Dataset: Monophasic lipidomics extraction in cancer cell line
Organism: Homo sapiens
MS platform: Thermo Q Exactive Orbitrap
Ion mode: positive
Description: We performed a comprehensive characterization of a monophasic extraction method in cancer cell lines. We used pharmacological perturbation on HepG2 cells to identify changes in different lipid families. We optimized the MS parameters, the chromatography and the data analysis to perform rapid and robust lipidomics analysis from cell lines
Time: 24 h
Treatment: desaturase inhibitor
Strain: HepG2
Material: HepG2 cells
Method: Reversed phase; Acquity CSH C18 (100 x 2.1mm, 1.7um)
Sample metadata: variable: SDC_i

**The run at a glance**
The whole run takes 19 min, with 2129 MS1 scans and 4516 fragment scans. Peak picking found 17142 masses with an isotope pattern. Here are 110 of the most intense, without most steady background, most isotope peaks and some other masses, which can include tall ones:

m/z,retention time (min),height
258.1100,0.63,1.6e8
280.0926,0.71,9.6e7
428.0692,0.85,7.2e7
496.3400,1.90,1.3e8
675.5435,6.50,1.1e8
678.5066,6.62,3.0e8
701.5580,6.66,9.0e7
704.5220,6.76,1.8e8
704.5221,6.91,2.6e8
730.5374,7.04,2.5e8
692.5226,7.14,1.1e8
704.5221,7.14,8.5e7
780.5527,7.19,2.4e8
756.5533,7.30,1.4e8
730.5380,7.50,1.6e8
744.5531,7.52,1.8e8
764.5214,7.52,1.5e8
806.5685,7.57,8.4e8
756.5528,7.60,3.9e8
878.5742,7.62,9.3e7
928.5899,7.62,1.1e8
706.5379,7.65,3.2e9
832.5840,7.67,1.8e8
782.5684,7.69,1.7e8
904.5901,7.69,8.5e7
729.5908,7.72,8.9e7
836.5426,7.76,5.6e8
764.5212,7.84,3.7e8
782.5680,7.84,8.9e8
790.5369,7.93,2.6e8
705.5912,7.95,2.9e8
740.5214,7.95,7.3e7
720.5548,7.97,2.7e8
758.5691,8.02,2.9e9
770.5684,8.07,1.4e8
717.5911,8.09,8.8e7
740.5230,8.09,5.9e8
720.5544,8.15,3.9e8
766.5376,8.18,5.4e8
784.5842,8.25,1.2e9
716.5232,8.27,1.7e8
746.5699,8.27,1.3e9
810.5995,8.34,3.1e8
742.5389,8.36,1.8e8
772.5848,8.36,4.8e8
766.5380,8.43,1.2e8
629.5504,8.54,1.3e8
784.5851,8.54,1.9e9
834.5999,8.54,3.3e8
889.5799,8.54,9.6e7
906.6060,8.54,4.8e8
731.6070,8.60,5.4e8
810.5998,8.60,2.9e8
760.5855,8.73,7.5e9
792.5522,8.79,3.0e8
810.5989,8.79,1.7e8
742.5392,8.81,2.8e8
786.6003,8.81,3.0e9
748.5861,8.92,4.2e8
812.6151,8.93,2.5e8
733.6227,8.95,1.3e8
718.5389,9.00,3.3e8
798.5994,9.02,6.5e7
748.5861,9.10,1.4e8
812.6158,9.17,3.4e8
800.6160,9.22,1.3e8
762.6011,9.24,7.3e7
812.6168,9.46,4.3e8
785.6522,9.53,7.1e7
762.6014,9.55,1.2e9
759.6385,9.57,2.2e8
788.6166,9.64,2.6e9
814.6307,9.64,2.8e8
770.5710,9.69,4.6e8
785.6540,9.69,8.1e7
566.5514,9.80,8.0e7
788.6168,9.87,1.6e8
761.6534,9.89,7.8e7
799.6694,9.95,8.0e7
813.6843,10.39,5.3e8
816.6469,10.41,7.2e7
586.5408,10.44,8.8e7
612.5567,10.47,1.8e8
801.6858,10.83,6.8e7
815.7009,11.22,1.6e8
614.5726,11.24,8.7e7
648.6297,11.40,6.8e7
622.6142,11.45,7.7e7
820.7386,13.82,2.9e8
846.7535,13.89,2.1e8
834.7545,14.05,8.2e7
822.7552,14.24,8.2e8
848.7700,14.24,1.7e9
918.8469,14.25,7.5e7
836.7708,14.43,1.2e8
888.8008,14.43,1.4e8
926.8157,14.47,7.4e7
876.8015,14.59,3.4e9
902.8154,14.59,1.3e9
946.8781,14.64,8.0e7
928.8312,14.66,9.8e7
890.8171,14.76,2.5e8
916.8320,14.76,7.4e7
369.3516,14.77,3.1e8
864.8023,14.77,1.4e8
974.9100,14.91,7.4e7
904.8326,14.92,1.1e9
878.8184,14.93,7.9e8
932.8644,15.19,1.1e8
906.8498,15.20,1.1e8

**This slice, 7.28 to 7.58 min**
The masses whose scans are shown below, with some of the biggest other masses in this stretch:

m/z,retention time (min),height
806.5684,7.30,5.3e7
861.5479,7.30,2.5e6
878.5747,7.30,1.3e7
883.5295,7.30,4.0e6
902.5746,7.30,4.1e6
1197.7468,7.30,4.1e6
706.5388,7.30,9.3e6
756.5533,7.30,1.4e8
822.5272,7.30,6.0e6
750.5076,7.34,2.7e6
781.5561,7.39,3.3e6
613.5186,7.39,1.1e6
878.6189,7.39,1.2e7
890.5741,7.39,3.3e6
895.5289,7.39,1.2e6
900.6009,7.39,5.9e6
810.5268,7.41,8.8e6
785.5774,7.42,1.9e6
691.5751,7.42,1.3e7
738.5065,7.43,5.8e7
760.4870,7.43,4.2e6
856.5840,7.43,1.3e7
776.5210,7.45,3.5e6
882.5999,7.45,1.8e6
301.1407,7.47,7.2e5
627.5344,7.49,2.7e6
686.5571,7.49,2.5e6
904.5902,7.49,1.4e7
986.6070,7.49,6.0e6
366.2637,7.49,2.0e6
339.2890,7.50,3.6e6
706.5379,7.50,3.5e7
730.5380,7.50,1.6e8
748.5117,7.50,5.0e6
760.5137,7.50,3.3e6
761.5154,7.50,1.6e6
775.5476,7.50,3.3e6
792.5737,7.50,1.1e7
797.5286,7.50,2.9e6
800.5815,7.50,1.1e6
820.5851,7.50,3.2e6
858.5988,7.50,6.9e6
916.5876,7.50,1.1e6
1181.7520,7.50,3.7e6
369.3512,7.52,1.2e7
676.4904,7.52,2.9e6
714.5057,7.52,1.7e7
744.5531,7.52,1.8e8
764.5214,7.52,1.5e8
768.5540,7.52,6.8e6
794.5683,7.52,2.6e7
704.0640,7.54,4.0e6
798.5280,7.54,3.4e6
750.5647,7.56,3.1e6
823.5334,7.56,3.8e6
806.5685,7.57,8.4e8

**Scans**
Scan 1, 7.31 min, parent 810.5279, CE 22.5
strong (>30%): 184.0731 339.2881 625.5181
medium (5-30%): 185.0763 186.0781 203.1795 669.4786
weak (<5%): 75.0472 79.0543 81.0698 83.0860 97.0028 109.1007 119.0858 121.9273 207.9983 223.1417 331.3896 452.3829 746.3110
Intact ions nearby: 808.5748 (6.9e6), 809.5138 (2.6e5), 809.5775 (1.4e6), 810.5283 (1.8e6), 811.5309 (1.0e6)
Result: Fragments are those of a phosphatidylserine. Mass fits PS 38:5, C44H76NO10P, as [M+H]+.
Peak formulas, by exact mass:
  339.2881 C21H39O3+
  203.1795 C15H23+

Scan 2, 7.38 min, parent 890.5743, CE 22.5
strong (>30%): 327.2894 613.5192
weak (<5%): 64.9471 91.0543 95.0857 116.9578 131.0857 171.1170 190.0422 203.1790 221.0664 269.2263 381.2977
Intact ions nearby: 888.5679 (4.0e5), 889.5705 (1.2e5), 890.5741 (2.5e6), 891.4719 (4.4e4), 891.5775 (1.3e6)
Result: Level 3: PI 37:4 | C46H81O13P | [M+NH4]+.
Peak formulas, by exact mass:
  613.5192 C40H69O4+
  327.2894 C20H39O3+

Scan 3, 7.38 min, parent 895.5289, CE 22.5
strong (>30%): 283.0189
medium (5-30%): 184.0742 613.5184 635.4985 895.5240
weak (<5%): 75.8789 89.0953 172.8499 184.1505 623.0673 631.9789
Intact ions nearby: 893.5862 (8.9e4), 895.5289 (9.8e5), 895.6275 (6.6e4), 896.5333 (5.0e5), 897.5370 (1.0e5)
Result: Comes out with scan 2, and together they fit one molecule, C46H81O13P, as [M+NH4]+ there and [M+Na]+ here. So this ion is probably C46H81NaO13P+.
Peak formulas, by exact mass:
  895.5240 C46H81NaO13P+ precursor
  283.0189 C6H13NaO9P+

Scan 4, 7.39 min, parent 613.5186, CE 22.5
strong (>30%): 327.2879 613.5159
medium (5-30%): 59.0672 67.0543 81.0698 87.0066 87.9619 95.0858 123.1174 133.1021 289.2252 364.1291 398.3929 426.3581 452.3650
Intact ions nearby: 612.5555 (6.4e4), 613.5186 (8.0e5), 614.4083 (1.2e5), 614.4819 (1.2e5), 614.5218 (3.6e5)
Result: Comes out with scan 2, whose fragments include this mass, so it may be a piece formed before the scan. Without that clue: Best ion formula, uncertain: C40H69O4+. (p = 0.56).
Peak formulas, by exact mass:
  613.5159 C40H69O4+ precursor
  452.3650 C31H48O2+•
  398.3929 C29H50+•
  327.2879 C20H39O3+
  133.1021 C10H13+
  123.1174 C9H15+
  95.0858 C7H11+
  81.0698 C6H9+
  67.0543 C5H7+

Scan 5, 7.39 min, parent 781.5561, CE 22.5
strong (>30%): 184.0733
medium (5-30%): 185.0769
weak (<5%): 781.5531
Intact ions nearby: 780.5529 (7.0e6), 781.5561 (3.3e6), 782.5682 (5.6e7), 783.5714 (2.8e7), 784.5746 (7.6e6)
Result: Probably PC 36:5, C44H78NO8P, as [M+H]+. The selected precursor is its M+1 isotope peak. (p = 0.82)

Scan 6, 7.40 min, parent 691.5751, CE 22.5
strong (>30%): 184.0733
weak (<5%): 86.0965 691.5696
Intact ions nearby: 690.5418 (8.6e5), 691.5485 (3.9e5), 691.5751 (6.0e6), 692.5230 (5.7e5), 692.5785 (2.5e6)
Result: Likely formula C38H79N2O6P ([M+H]+, ion C38H80N2O6P+). (p = 0.94).
Peak formulas, by exact mass:
  691.5696 C38H80N2O6P+ precursor
  184.0733 C5H15NO4P+

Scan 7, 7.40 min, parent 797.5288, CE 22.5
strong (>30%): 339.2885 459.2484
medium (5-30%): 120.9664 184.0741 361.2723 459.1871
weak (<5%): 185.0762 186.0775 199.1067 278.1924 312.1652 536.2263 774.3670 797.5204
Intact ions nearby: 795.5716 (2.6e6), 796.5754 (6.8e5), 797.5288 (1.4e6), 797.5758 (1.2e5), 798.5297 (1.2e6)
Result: Best ion formula, uncertain: C42H79NaO10P+.

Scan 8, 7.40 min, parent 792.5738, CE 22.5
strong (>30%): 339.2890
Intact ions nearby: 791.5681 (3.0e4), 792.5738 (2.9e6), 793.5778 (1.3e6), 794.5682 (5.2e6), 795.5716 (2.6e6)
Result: Appears at about the same time as scan 7, and the two masses fit one molecule, C42H79O10P, as [M+Na]+ there and [M+NH4]+ here. The ion is then C42H83NO10P+.
Peak formulas, by exact mass:
  339.2890 C21H39O3+

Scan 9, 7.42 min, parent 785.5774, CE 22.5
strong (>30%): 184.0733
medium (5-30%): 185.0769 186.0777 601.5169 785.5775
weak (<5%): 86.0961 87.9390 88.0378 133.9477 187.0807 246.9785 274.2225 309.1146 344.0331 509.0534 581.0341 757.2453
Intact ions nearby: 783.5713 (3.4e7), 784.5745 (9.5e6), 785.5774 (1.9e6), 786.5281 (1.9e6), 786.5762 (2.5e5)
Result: Best ion formula, uncertain: C43H82N2O8P+. This ion alone may not settle the call. (p = 0.82).
Peak formulas, by exact mass:
  785.5775 C43H82N2O8P+ precursor
  184.0733 C5H15NO4P+

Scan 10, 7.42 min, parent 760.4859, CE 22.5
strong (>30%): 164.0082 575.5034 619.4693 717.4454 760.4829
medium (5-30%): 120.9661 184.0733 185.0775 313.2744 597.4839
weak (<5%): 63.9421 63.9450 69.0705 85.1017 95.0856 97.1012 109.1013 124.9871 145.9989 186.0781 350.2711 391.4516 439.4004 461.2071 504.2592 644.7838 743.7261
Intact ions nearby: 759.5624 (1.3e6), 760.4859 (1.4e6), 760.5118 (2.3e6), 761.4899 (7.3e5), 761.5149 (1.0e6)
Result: Ion formula C41H72NNaO8P+; adduct and structure open. (p = 0.99). Likely class: Glycerophospholipids.
Peak formulas, by exact mass:
  760.4829 C41H72NNaO8P+ precursor
  717.4454 C39H67NaO8P+
  619.4693 C39H64NaO4+
  313.2744 C19H37O3+
  164.0082 C2H8NNaO4P+

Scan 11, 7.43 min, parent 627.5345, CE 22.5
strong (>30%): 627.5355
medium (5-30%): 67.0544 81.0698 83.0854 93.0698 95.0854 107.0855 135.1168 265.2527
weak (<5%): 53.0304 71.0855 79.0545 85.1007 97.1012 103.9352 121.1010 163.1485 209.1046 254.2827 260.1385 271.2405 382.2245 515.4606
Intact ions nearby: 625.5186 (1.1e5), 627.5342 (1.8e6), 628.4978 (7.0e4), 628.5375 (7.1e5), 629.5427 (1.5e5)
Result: Best ion formula, uncertain: C41H71O4+. (p = 0.73).
Peak formulas, by exact mass:
  627.5355 C41H71O4+ precursor
  515.4606 C38H59+
  271.2405 C20H31+
  265.2527 C18H33O+
  163.1485 C12H19+
  135.1168 C10H15+
  121.1010 C9H13+
  107.0855 C8H11+
  97.1012 C7H13+
  95.0854 C7H11+
  93.0698 C7H9+
  85.1007 C6H13+
  83.0854 C6H11+
  81.0698 C6H9+
  79.0545 C6H7+
  71.0855 C5H11+
  67.0544 C5H7+

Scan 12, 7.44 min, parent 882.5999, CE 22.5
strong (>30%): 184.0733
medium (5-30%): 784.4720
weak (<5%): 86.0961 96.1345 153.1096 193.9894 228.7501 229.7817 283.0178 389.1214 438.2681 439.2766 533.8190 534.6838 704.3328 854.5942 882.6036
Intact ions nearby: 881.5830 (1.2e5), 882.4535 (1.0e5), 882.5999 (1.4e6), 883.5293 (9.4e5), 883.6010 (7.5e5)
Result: Fragments are those of a phosphatidylcholine. Mass fits PC 44:10, C52H84NO8P, as [M+H]+. Only the total of carbons and double bonds is known.
Peak formulas, by exact mass:
  882.6036 C52H85NO8P+ precursor
  184.0733 C5H15NO4P+

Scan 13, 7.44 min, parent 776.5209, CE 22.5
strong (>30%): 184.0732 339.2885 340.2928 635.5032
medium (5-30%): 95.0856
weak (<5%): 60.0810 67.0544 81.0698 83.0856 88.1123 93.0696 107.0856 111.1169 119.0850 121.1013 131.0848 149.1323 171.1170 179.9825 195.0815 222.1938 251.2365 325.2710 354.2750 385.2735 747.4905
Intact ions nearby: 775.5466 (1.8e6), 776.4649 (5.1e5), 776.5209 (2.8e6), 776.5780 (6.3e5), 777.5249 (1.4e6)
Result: Ion formula C44H75NO8P+; adduct and structure open. (p = 0.99).
Peak formulas, by exact mass:
  635.5032 C42H67O4+
  339.2885 C21H39O3+
  184.0732 C5H15NO4P+
  95.0856 C7H11+

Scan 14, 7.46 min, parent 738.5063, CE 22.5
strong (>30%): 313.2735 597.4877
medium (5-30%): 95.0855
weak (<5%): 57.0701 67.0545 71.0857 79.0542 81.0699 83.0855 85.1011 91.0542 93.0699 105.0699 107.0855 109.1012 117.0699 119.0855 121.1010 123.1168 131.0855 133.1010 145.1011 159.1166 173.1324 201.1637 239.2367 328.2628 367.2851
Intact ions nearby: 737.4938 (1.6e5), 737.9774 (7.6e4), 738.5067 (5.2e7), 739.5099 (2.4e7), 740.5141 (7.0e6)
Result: phosphatidylethanolamine; PE 36:5; C41H72NO8P; [M+H]+. Only the total of carbons and double bonds is known.
Peak formulas, by exact mass:
  597.4877 C39H65O4+
  313.2735 C19H37O3+
  95.0855 C7H11+

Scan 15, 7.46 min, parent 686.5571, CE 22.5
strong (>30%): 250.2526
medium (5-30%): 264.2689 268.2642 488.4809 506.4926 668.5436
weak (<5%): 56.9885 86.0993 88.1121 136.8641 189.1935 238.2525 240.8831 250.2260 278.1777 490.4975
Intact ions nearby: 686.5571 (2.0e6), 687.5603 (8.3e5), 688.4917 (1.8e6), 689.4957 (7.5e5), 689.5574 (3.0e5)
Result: A weak lead: HexCer 33:1;O2, C39H75NO8, [M+H]+. (p = 0.54).
Peak formulas, by exact mass:
  668.5436 C39H74NO7+
  506.4926 C33H64NO2+
  488.4809 C33H62NO+
  268.2642 C17H34NO+
  264.2689 C18H34N+
  250.2526 C17H32N+

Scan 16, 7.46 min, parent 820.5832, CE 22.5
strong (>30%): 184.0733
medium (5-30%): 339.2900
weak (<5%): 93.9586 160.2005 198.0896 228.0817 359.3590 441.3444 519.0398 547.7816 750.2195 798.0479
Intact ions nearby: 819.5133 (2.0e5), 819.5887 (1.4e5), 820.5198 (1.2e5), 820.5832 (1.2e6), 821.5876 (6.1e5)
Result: Best ion formula, uncertain: C47H83NO8P+. (p = 0.57).
Peak formulas, by exact mass:
  339.2900 C21H39O3+
  184.0733 C5H15NO4P+

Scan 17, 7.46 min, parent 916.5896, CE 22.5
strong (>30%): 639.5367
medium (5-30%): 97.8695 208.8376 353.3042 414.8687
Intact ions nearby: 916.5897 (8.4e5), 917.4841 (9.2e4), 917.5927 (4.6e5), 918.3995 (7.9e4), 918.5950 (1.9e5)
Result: Level 3: PI 39:5 | C48H83O13P | [M+NH4]+. Only the total of carbons and double bonds is known.
Peak formulas, by exact mass:
  639.5367 C42H71O4+
  353.3042 C22H41O3+

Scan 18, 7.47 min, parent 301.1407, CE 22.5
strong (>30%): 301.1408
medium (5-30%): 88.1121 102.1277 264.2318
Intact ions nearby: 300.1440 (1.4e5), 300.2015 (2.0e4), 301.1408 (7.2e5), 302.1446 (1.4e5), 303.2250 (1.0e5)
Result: Ion formula C16H22NaO4+; adduct and structure open. This ion alone may not settle the call.

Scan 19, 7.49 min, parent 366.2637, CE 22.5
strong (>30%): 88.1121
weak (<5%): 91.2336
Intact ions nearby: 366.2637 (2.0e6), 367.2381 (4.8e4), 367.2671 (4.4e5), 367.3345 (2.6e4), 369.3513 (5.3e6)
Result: Ion formula C21H36NO4+; adduct and structure open. A better scan would help confirm this. (p = 0.94).
Peak formulas, by exact mass:
  88.1121 C5H14N+

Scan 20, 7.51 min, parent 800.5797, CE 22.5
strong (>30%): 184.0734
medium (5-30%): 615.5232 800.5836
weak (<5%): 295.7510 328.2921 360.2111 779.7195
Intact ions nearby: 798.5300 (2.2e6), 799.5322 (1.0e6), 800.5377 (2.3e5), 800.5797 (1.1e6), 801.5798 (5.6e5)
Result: Probably PC 36:3;O, C44H82NO9P, as [M+H]+. (p = 0.81).
Peak formulas, by exact mass:
  800.5836 C44H83NO9P+ precursor
  184.0734 C5H15NO4P+

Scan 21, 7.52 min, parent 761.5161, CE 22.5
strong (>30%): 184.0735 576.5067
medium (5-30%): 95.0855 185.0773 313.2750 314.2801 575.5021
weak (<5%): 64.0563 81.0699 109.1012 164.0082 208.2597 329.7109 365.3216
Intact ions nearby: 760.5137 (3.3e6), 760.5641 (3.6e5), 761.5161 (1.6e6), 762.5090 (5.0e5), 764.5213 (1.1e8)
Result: Best ion formula, uncertain: C40H75NO10P+. The selected precursor is its M+1 isotope peak.

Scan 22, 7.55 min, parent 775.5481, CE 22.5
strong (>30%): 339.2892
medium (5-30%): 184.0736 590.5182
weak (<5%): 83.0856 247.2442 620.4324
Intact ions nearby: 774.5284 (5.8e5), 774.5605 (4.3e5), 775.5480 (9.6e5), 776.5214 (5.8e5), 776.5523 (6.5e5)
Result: Elutes with scan 7, and the two masses fit one molecule, C42H79O10P, as [M+Na]+ there and [M+H]+ here. The ion is then C42H80O10P+.
Peak formulas, by exact mass:
  339.2892 C21H39O3+

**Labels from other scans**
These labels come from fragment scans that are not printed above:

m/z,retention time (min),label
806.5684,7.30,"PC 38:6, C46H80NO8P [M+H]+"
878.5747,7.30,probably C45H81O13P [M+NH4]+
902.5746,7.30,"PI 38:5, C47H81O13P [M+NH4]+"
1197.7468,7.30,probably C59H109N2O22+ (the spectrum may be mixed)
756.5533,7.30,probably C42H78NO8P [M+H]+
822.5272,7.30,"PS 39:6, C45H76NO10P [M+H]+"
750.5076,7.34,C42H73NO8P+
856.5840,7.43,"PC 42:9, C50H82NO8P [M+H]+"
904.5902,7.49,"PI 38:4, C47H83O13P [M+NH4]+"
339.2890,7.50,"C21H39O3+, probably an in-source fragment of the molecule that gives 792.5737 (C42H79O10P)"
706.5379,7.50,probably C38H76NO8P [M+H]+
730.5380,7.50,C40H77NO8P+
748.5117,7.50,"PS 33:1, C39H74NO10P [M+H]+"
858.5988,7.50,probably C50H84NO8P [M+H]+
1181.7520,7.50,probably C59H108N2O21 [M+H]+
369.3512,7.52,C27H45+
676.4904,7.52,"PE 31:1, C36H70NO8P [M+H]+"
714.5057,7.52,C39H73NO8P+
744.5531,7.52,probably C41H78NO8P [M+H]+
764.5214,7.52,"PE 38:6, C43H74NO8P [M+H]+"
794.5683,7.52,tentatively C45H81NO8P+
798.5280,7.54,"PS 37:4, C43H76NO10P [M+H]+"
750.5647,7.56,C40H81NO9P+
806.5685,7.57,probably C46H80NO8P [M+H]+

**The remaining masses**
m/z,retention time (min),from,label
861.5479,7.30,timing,probably [M+H]+ of the molecule that gives 878.5747 (C45H81O13P)
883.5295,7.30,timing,probably [M+Na]+ of the molecule that gives 878.5747 (C45H81O13P)
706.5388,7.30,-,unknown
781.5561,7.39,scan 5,perhaps an isotope peak of C44H79NO8P+
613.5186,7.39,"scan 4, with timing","C40H69O4+, probably an in-source fragment of the molecule that gives 890.5741 (PI 37:4)"
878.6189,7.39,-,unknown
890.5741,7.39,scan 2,"PI 37:4, C46H81O13P [M+NH4]+"
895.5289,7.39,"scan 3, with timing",probably [M+Na]+ of the molecule that gives 890.5741 (PI 37:4)
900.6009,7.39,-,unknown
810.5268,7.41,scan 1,"PS 38:5, C44H76NO10P [M+H]+"
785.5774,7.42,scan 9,tentatively C43H82N2O8P+
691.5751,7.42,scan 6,probably C38H79N2O6P [M+H]+
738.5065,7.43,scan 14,"PE 36:5, C41H72NO8P [M+H]+"
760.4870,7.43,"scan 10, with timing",probably [M+Na]+ of the molecule that gives 738.5065 (PE 36:5)
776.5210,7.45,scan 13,C44H75NO8P+
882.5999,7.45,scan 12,"PC 44:10, C52H84NO8P [M+H]+"
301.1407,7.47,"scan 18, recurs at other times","probably C16H22NaO4+ (perhaps background, or a peak's tail)"
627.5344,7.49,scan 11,tentatively C41H71O4+
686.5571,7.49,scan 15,"tentatively HexCer 33:1;O2, C39H75NO8 [M+H]+"
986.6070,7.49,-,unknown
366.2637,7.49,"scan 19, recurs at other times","probably C21H36NO4+ (perhaps background, or a peak's tail)"
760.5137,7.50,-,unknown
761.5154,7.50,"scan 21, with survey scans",probably an isotope peak of 760.5137
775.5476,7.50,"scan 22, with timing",probably [M+H]+ of the molecule that gives 792.5737 (C42H79O10P)
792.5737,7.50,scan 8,"probably C42H83NO10P+, which with 775.5476, 797.5286 and 339.2890 fits [M+NH4]+ of C42H79O10P"
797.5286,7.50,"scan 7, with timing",probably [M+Na]+ of the molecule that gives 792.5737 (C42H79O10P)
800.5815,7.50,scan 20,"likely PC 36:3;O, C44H82NO9P [M+H]+"
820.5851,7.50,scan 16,tentatively C47H83NO8P+
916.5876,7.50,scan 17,"PI 39:5, C48H83O13P [M+NH4]+"
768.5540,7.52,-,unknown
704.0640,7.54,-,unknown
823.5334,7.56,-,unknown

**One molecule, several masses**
- At 7.30 min, 3 masses probably come from one molecule, C45H81O13P: 878.5747 [M+NH4]+, 861.5479 [M+H]+ and 883.5295 [M+Na]+.
- At 7.39 min, 3 masses probably come from one molecule, PI 37:4 (C46H81O13P): 890.5741 [M+NH4]+, 895.5289 [M+Na]+ and 613.5186 fragment.
- At 7.43 min, 2 masses probably come from one molecule, PE 36:5 (C41H72NO8P): 738.5065 [M+H]+ and 760.4870 [M+Na]+.
- At 7.50 min, 4 masses probably come from one molecule, C42H79O10P: 792.5737 [M+NH4]+, 775.5476 [M+H]+, 797.5286 [M+Na]+ and 339.2890 fragment.